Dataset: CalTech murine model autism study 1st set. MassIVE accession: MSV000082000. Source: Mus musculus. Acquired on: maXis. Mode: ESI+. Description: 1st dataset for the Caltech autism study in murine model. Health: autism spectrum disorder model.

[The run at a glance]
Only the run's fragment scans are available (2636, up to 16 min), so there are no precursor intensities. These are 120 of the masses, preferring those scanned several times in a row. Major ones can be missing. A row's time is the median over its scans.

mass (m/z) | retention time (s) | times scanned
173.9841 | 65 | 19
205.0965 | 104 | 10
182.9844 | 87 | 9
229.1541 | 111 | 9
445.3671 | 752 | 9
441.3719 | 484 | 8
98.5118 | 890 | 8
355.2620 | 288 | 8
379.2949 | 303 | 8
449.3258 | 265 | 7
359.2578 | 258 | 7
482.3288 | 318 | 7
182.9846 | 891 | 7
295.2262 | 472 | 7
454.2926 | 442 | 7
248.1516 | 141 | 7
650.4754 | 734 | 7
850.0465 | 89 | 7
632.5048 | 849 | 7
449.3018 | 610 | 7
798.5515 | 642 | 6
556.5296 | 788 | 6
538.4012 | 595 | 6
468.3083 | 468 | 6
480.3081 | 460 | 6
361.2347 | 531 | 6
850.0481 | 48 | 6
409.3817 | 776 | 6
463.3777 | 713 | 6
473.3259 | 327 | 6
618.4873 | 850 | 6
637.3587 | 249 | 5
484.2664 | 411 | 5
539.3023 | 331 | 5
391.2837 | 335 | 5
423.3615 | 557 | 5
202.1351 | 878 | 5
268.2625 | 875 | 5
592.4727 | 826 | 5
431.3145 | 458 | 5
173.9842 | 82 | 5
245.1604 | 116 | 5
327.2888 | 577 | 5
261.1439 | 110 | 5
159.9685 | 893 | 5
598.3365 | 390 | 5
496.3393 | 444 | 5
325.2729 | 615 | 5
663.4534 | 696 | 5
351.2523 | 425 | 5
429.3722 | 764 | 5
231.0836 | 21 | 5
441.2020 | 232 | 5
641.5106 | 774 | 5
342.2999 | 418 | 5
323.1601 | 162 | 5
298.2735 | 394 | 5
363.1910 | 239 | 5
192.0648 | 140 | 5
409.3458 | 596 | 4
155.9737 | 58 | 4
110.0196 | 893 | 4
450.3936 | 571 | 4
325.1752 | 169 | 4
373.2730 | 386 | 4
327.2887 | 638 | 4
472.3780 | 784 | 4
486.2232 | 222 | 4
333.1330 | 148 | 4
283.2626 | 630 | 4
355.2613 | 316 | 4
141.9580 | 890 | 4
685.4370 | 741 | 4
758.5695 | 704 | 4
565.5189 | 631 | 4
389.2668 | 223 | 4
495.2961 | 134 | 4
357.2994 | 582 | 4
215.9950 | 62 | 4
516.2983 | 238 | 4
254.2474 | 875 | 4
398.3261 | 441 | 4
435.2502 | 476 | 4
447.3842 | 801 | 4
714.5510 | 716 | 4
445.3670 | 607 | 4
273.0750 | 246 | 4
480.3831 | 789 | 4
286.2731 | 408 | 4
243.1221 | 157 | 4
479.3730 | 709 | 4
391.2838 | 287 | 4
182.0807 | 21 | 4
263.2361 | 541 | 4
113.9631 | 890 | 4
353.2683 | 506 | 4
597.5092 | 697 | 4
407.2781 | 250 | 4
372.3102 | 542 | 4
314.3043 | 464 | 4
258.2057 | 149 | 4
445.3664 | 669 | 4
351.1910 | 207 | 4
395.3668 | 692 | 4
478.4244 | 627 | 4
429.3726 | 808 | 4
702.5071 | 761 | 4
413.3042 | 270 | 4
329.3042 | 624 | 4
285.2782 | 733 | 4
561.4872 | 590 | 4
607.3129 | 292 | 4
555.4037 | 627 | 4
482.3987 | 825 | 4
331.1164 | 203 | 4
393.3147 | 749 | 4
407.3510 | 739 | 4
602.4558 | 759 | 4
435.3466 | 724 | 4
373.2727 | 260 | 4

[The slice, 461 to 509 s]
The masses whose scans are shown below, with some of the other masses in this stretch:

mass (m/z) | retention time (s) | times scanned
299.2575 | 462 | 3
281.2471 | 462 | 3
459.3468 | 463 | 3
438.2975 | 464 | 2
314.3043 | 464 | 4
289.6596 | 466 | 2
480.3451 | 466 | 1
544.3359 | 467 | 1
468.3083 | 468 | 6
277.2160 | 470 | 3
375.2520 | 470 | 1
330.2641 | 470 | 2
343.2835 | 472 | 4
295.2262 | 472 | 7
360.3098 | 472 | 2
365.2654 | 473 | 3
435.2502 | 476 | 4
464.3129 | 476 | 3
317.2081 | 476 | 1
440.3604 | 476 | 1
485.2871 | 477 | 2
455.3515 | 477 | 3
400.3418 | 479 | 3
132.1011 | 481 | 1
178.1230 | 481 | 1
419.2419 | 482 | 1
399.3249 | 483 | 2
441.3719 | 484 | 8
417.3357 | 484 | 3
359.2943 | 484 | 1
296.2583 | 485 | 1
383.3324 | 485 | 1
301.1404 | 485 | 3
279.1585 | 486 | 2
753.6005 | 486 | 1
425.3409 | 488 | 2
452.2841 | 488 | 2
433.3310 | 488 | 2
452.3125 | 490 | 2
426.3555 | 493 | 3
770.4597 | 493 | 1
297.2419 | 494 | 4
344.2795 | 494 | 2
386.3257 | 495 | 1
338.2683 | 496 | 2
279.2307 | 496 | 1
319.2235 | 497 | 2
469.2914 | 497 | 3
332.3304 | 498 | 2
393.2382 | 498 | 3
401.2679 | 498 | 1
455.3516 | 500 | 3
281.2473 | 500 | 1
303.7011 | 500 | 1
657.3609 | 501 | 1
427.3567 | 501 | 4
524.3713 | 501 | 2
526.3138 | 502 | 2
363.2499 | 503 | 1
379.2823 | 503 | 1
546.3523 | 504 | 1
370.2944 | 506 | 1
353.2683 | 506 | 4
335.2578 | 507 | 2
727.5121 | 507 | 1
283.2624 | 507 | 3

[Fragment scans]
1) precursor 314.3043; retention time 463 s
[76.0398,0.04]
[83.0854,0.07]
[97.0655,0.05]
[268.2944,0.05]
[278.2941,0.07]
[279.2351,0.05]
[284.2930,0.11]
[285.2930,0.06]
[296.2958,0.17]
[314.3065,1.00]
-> Precursor loses CH2O to 284.2930. By mass alone: 83.0854 C6H11+, 76.0398 C2H6NO2+. No confident formula. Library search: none.

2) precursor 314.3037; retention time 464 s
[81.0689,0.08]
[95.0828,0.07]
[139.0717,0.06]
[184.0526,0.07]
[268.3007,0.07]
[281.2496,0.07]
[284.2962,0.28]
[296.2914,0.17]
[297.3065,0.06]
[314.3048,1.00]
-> The ion is C19H40NO2+. This scan alone may not settle the call.

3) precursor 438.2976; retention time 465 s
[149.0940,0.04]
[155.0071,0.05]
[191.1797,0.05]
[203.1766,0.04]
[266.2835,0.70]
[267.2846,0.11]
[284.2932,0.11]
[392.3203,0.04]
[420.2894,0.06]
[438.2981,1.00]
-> Tentatively the lipid LPE O-16:1 (C21H44NO6P, [M+H]+).
Peak assignments:
284.2932 = C18H38NO+
266.2835 = C18H36N+
191.1797 = C14H23+

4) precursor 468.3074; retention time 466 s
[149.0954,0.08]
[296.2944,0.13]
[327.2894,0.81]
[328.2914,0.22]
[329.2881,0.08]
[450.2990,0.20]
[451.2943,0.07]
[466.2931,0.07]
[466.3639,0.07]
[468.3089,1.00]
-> [M+H]+ of LPE 17:0, C22H46NO7P (rule-based lipid annotation).
Peak assignments:
468.3089 = precursor
327.2894 = C20H39O3+
296.2944 = C19H38NO+
149.0954 = C10H13O+

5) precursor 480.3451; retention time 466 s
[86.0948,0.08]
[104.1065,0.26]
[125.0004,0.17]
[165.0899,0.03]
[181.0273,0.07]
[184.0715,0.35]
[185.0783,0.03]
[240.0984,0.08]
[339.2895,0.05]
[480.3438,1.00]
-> C24H51NO6P+; most likely C24H50NO6P as [M+H]+. No structure assigned. Class: Glycerophospholipids.
Peak assignments:
480.3438 = precursor
339.2895 = C21H39O3+
240.0984 = C8H19NO5P+
165.0899 = C10H13O2+
125.0004 = C2H6O4P+
104.1065 = C5H14NO+

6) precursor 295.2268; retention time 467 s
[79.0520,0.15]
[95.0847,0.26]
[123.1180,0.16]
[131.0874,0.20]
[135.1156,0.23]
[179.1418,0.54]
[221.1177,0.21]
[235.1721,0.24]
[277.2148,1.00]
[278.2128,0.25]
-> Tentatively the lipid FA 18:3;O (C18H30O3, [M+H]+).

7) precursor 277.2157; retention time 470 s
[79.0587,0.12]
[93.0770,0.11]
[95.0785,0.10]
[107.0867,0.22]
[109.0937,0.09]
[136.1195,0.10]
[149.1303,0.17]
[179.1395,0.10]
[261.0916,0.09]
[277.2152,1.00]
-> Tentative composition C18H29O2+.

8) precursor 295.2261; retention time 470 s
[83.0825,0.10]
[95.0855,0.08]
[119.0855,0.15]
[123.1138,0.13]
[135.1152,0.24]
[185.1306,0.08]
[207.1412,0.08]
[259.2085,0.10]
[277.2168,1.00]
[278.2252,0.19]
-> The ion is C18H31O3+.

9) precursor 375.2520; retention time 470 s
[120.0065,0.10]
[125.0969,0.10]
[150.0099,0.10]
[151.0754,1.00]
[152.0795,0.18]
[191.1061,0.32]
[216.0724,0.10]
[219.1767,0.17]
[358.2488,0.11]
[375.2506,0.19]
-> The ion is C23H35O4+.
Peak assignments:
375.2506 = precursor
358.2488 = C23H34O3+•
191.1061 = C12H15O2+
151.0754 = C9H11O2+

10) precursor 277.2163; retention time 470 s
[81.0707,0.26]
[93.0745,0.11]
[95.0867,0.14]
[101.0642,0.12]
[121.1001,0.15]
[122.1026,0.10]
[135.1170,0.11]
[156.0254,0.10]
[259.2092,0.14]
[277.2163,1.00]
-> Tentative composition C18H29O2+.

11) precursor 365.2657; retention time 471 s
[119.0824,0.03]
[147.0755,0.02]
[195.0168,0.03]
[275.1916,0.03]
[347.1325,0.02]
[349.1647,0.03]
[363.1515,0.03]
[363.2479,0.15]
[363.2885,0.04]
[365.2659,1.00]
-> The ion is C20H38NaO4+. This ion alone may not settle the call.

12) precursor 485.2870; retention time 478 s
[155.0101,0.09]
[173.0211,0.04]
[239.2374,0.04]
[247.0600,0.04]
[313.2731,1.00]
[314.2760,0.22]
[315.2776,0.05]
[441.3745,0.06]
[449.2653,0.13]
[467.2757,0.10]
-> Tentative: LPG 16:0 (C22H45O9P, [M+H]+). Compound class: lysophosphatidylglycerol.
Peak assignments:
449.2653 = C22H42O7P+
313.2731 = C19H37O3+
173.0211 = C3H10O6P+
155.0101 = C3H8O5P+

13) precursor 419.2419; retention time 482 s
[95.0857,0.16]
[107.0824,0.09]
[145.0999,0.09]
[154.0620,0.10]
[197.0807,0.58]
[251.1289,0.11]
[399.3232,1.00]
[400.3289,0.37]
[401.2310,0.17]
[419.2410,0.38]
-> Tentative composition C24H35O6+.

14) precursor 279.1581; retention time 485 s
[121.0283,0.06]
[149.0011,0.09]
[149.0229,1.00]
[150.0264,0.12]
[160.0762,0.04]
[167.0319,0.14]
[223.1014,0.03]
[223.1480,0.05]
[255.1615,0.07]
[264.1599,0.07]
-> C16H23O4+; most likely C16H22O4 as [M+H]+. No structure assigned. Class: Benzene and substituted derivatives.
Ranked candidates for C16H22O4 [M+H]+:
Diisobutyl phthalate, CC(C)COC(=O)c1ccccc1C(=O)OCC(C)C 0.10
Dibutyl terephthalate, CCCCOC(=O)c1ccc(C(=O)OCCCC)cc1 0.04
Dibutyl phthalate, CCCCOC(=O)c1ccccc1C(=O)OCCCC 0.04
Octyl hydrogen phthalate, CCCCCCCCOC(=O)c1ccccc1C(=O)O 0.03
not listed 0.79
Peak assignments:
149.0229 = C8H5O3+
121.0283 = C7H5O2+

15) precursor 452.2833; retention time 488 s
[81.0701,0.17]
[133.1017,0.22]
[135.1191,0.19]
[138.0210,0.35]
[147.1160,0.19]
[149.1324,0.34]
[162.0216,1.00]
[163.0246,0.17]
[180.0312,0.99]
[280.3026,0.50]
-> By mass alone: 149.1324 C11H17+, 147.1160 C11H15+, 81.0701 C6H9+. No confident formula. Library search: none.

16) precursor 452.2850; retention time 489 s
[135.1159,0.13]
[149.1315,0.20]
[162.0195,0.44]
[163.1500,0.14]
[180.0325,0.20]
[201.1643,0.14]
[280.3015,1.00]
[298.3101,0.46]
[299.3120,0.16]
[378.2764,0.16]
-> By mass alone: 149.1315 C11H17+, 135.1159 C10H15+. No confident formula. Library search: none.

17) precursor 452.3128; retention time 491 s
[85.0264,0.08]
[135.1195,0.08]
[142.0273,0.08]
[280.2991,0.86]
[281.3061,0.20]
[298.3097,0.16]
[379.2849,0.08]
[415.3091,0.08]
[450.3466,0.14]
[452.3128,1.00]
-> Tentatively the lipid LPE O-17:1 (C22H46NO6P, [M+H]+).
Peak assignments:
452.3128 = precursor
298.3097 = C19H40NO+
280.2991 = C19H38N+

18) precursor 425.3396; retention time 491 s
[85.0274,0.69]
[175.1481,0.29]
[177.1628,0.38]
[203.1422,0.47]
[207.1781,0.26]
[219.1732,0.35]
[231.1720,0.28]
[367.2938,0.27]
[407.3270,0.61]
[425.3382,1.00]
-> Tentative composition C29H45O2+.

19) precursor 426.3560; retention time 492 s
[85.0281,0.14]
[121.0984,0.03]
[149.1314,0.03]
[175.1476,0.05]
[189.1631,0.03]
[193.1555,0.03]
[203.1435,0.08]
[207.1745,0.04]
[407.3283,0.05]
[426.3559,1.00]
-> Tentative composition C25H48NO4+. This scan alone may not settle the call.

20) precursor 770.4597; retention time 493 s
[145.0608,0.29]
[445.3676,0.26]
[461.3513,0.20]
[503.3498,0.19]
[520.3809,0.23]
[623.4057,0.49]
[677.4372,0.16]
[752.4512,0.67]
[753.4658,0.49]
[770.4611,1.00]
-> No confident formula. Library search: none.

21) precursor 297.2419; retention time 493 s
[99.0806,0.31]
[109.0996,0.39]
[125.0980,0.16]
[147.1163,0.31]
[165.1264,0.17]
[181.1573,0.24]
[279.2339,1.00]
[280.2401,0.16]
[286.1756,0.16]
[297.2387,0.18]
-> The ion is C18H33O3+. Much of the strong signal is not assigned to this ion.

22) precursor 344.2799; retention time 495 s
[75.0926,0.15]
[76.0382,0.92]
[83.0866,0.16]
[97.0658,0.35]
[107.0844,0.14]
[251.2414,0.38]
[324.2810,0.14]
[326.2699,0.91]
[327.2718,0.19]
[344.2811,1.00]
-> Precursor loses H2O to 326.2699. By mass alone: 107.0844 C8H11+. No confident formula. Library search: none.

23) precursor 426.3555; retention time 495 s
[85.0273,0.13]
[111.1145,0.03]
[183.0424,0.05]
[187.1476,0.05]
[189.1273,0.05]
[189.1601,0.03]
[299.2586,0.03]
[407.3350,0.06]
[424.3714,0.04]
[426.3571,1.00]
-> Tentative composition C25H48NO4+. This scan alone may not settle the call.

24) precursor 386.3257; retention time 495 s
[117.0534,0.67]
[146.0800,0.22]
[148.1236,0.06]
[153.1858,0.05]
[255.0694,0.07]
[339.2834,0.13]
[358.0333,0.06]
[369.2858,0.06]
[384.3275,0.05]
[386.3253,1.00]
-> The ion is C22H44NO4+.
Peak assignments:
386.3253 = precursor
146.0800 = C6H12NO3+
117.0534 = C5H9O3+

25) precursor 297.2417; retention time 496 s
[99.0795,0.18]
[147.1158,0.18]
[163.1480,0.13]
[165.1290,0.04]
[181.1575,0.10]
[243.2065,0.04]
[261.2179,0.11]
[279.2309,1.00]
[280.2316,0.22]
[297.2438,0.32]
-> C18H33O3+; most likely C18H32O3 as [M+H]+. No structure assigned. Class: Fatty Acyls.
Peak assignments:
297.2438 = precursor
279.2309 = C18H31O2+
181.1575 = C12H21O+
163.1480 = C12H19+
147.1158 = C11H15+
99.0795 = C6H11O+

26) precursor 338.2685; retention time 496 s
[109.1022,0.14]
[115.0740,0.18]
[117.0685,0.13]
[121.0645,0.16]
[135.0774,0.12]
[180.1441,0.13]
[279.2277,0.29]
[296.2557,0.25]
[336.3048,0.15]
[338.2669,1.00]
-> Tentative composition C20H36NO3+.

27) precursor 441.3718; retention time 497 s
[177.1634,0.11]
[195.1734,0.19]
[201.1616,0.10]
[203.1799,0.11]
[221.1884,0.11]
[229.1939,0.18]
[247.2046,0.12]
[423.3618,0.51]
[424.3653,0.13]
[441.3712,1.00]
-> Tentatively Soyaspongenol C, CC1(C)C=CC2(C)CCC3(C)C(=CCC4C5(C)CCC(O)C(C)(CO)C5CCC43C)C2C1 or a related isomer (C30H48O2, [M+H]+). Class: Prenol lipids.
Ranked candidates for C30H48O2 [M+H]+:
Soyaspongenol C, CC1(C)C=CC2(C)CCC3(C)C(=CCC4C5(C)CCC(O)C(C)(CO)C5CCC43C)C2C1 0.22
CC1(C)CCC23CCC4(C)C(CCC5C6(C)CC(=O)CC(C)(C)C6CCC54C)C2C1OC3 0.11
allobetulone, CC1(C)CCC23CCC4(C)C(CCC5C6(C)CCC(=O)C(C)(C)C6CCC54C)C2C1OC3 0.08
not listed 0.59
Peak assignments:
441.3712 = precursor
423.3618 = C30H47O+
247.2046 = C17H27O+
229.1939 = C17H25+
221.1884 = C15H25O+
195.1734 = C13H23O+
177.1634 = C13H21+

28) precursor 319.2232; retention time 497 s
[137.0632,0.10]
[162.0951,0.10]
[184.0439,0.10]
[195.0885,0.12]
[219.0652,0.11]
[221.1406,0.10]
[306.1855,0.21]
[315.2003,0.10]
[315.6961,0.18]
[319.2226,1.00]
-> Elutes with scan 25, and together they fit one molecule, C18H32O3, as [M+H]+ there and [M+Na]+ here. That would make the ion C18H32NaO3+.

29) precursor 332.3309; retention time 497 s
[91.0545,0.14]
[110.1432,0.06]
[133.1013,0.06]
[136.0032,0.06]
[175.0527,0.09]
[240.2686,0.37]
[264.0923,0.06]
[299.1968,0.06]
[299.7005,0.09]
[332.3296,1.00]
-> Tentatively Benzyl-dimethyl-tetradecylammonium, CCCCCCCCCCCCCC[N+](C)(C)Cc1ccccc1 or a related isomer (C23H42N, [M]+).

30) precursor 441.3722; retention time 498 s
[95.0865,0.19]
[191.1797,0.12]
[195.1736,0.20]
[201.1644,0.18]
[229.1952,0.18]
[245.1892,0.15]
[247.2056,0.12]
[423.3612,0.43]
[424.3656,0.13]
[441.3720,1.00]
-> Tentatively Soyaspongenol C, CC1(C)C=CC2(C)CCC3(C)C(=CCC4C5(C)CCC(O)C(C)(CO)C5CCC43C)C2C1 or a related isomer (C30H48O2, [M+H]+). Class: Prenol lipids.
Ranked candidates for C30H48O2 [M+H]+:
Soyaspongenol C, CC1(C)C=CC2(C)CCC3(C)C(=CCC4C5(C)CCC(O)C(C)(CO)C5CCC43C)C2C1 0.23
CC1(C)CCC23CCC4(C)C(CCC5C6(C)CC(=O)CC(C)(C)C6CCC54C)C2C1OC3 0.11
allobetulone, CC1(C)CCC23CCC4(C)C(CCC5C6(C)CCC(=O)C(C)(C)C6CCC54C)C2C1OC3 0.08
not listed 0.58
Peak assignments:
441.3720 = precursor
423.3612 = C30H47O+
247.2056 = C17H27O+
245.1892 = C17H25O+
229.1952 = C17H25+
195.1736 = C13H23O+
191.1797 = C14H23+

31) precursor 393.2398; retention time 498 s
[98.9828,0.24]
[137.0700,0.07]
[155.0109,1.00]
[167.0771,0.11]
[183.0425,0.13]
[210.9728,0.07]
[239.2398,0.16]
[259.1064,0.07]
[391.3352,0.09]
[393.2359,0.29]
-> Tentative composition C19H38O6P+. This scan alone may not settle the call.
Ranked candidates for C19H37O6P [M+H]+:
CPA(16:0/0:0), CCCCCCCCCCCCCCCC(=O)OCC1COP(=O)(O)O1 0.32
not listed 0.68
Peak assignments:
393.2359 = precursor
155.0109 = C3H8O5P+

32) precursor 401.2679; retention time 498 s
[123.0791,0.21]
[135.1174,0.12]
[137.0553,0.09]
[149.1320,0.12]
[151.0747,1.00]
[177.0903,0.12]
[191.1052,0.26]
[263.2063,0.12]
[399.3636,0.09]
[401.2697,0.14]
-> The ion is C25H37O4+.
Ranked candidates for C25H36O4 [M+H]+:
11'-carboxy-gamma-tocotrienol, CC(=CCCC1(C)CCc2cc(O)c(C)c(C)c2O1)CCC=C(C)CCC(=O)O 0.20
CCOC(=O)C(=CCCC(C)=CCc1cc(OC)ccc1OC)CCC=C(C)C 0.05
not listed 0.75
Peak assignments:
401.2697 = precursor
191.1052 = C12H15O2+
177.0903 = C11H13O2+
151.0747 = C9H11O2+
149.1320 = C11H17+
123.0791 = C8H11O+

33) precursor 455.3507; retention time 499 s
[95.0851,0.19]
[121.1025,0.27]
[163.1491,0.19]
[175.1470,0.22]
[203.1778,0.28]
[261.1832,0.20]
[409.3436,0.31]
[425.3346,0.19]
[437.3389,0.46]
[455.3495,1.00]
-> The ion is C30H47O3+.

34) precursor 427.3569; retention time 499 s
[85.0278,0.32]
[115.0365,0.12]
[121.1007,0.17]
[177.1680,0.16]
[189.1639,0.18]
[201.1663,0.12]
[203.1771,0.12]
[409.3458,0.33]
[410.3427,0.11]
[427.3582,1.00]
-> The ion is C29H47O2+.

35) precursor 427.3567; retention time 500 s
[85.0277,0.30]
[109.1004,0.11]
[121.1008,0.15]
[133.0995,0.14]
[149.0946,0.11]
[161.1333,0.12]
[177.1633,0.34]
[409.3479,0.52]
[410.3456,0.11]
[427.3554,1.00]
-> The ion is C29H47O2+. This scan alone may not settle the call.

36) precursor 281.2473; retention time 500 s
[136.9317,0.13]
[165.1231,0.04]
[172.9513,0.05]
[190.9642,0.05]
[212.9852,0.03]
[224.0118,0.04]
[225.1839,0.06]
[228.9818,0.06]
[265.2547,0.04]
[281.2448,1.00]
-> Precursor loses C4H8 to 225.1839. No confident formula. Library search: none.

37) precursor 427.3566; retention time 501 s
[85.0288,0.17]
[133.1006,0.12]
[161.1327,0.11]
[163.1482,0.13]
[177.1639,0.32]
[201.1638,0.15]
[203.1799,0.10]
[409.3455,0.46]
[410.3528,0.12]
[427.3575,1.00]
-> The ion is C29H47O2+.
Peak assignments:
427.3575 = precursor
410.3528 = C29H46O+•
409.3455 = C29H45O+
201.1638 = C15H21+
177.1639 = C13H21+
163.1482 = C12H19+
161.1327 = C12H17+
133.1006 = C10H13+
85.0288 = C4H5O2+

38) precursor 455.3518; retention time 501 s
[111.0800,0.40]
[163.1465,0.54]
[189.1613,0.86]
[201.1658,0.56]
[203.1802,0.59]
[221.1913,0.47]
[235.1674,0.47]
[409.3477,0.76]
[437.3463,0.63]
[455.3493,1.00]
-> C30H47O3+; most likely C30H46O3 as [M+H]+. No structure assigned.

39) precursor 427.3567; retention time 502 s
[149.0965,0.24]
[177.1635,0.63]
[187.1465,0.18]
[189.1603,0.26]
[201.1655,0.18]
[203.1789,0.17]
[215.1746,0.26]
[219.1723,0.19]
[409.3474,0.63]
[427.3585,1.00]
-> No confident formula. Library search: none.

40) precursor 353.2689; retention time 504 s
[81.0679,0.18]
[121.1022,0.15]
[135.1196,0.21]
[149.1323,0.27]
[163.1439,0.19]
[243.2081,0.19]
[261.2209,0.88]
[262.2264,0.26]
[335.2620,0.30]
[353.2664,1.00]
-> The ion is C21H37O4+. This scan alone may not settle the call.

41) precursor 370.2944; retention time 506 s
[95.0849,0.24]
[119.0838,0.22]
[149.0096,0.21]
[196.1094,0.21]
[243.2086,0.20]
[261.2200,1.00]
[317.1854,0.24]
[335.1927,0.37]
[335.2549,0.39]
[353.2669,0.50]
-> The ion is C21H40NO4+.

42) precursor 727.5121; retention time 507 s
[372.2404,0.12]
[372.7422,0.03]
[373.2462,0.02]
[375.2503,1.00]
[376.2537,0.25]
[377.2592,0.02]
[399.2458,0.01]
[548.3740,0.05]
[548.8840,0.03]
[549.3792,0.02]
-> The ion is C42H72NaO8+.

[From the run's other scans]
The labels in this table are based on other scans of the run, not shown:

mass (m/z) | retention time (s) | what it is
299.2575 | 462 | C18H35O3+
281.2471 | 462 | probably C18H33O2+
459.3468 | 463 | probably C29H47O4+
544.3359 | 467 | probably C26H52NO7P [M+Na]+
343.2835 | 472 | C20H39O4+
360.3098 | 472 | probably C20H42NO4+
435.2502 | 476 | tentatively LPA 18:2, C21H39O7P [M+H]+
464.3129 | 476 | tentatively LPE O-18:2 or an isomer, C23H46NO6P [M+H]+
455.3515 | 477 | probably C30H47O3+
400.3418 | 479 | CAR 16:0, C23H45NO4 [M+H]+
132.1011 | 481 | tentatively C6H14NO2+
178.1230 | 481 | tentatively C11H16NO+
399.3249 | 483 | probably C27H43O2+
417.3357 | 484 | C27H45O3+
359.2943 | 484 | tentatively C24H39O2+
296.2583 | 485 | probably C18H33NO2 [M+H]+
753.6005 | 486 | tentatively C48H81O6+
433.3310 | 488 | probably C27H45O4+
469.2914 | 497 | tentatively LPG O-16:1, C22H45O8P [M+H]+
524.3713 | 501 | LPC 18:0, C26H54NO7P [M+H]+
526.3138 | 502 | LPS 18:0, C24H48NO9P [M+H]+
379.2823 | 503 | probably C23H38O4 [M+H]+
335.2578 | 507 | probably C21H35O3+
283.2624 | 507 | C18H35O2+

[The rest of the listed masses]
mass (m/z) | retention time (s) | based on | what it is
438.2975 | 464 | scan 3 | tentatively LPE O-16:1, C21H44NO6P [M+H]+
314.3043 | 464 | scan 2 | probably C19H40NO2+
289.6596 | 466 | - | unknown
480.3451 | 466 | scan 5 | probably C24H50NO6P [M+H]+
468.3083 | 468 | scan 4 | LPE 17:0, C22H46NO7P [M+H]+
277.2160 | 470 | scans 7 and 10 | tentatively C18H29O2+
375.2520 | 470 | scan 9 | C23H35O4+
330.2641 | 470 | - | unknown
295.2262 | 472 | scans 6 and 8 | tentatively FA 18:3;O, C18H30O3 [M+H]+
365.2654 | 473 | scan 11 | probably C20H38NaO4+
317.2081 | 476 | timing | probably [M+Na]+ of the molecule that gives 295.2262 (tentatively FA 18:3;O)
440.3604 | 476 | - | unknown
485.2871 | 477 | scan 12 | tentatively LPG 16:0 or an isomer, C22H45O9P [M+H]+
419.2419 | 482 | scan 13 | tentatively C24H35O6+
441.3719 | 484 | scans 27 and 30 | tentatively Soyaspongenol C or an isomer, C30H48O2 [M+H]+
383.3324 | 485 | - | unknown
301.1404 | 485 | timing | probably [M+Na]+ of the molecule that gives 279.1585 (C16H22O4)
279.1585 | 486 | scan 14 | probably C16H22O4 [M+H]+
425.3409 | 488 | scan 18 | tentatively C29H45O2+
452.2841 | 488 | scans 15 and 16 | unknown
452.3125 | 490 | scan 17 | tentatively LPE O-17:1, C22H46NO6P [M+H]+
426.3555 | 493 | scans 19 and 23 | tentatively C25H48NO4+
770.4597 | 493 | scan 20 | unknown
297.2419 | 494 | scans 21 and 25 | probably C18H32O3 [M+H]+
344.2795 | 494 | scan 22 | unknown
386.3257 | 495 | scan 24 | C22H44NO4+
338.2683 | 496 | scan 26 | tentatively C20H36NO3+
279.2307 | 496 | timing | probably [M+H-H2O]+ of the molecule that gives 297.2419 (C18H32O3)
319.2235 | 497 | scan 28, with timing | probably [M+Na]+ of the molecule that gives 297.2419 (C18H32O3)
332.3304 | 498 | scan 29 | tentatively Benzyl-dimethyl-tetradecylammonium or an isomer, C23H42N [M]+, usually a lab contaminant
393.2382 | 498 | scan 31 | tentatively C19H38O6P+
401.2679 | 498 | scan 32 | C25H37O4+
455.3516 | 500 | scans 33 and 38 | probably C30H46O3 [M+H]+
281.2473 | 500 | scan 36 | unknown
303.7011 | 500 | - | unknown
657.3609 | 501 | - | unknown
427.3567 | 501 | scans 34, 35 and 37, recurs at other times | probably C29H47O2+ (perhaps background, or a peak's tail)
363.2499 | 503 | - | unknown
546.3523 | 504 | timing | probably [M+Na]+ of the molecule that gives 524.3713 (LPC 18:0)
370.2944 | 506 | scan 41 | probably C21H40NO4+
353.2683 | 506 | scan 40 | probably C21H37O4+
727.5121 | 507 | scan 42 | C42H72NaO8+

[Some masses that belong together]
- At 472 s, 2 masses probably come from one molecule, tentatively FA 18:3;O (C18H30O3): 295.2262 [M+H]+ and 317.2081 [M+Na]+.
- At 486 s, 2 masses probably come from one molecule, C16H22O4: 279.1585 [M+H]+ and 301.1404 [M+Na]+.
- At 494 s, 3 masses probably come from one molecule, C18H32O3: 297.2419 [M+H]+, 319.2235 [M+Na]+ and 279.2307 [M+H-H2O]+.
- At 501 s, 2 masses probably come from one molecule, LPC 18:0 (C26H54NO7P): 524.3713 [M+H]+ and 546.3523 [M+Na]+.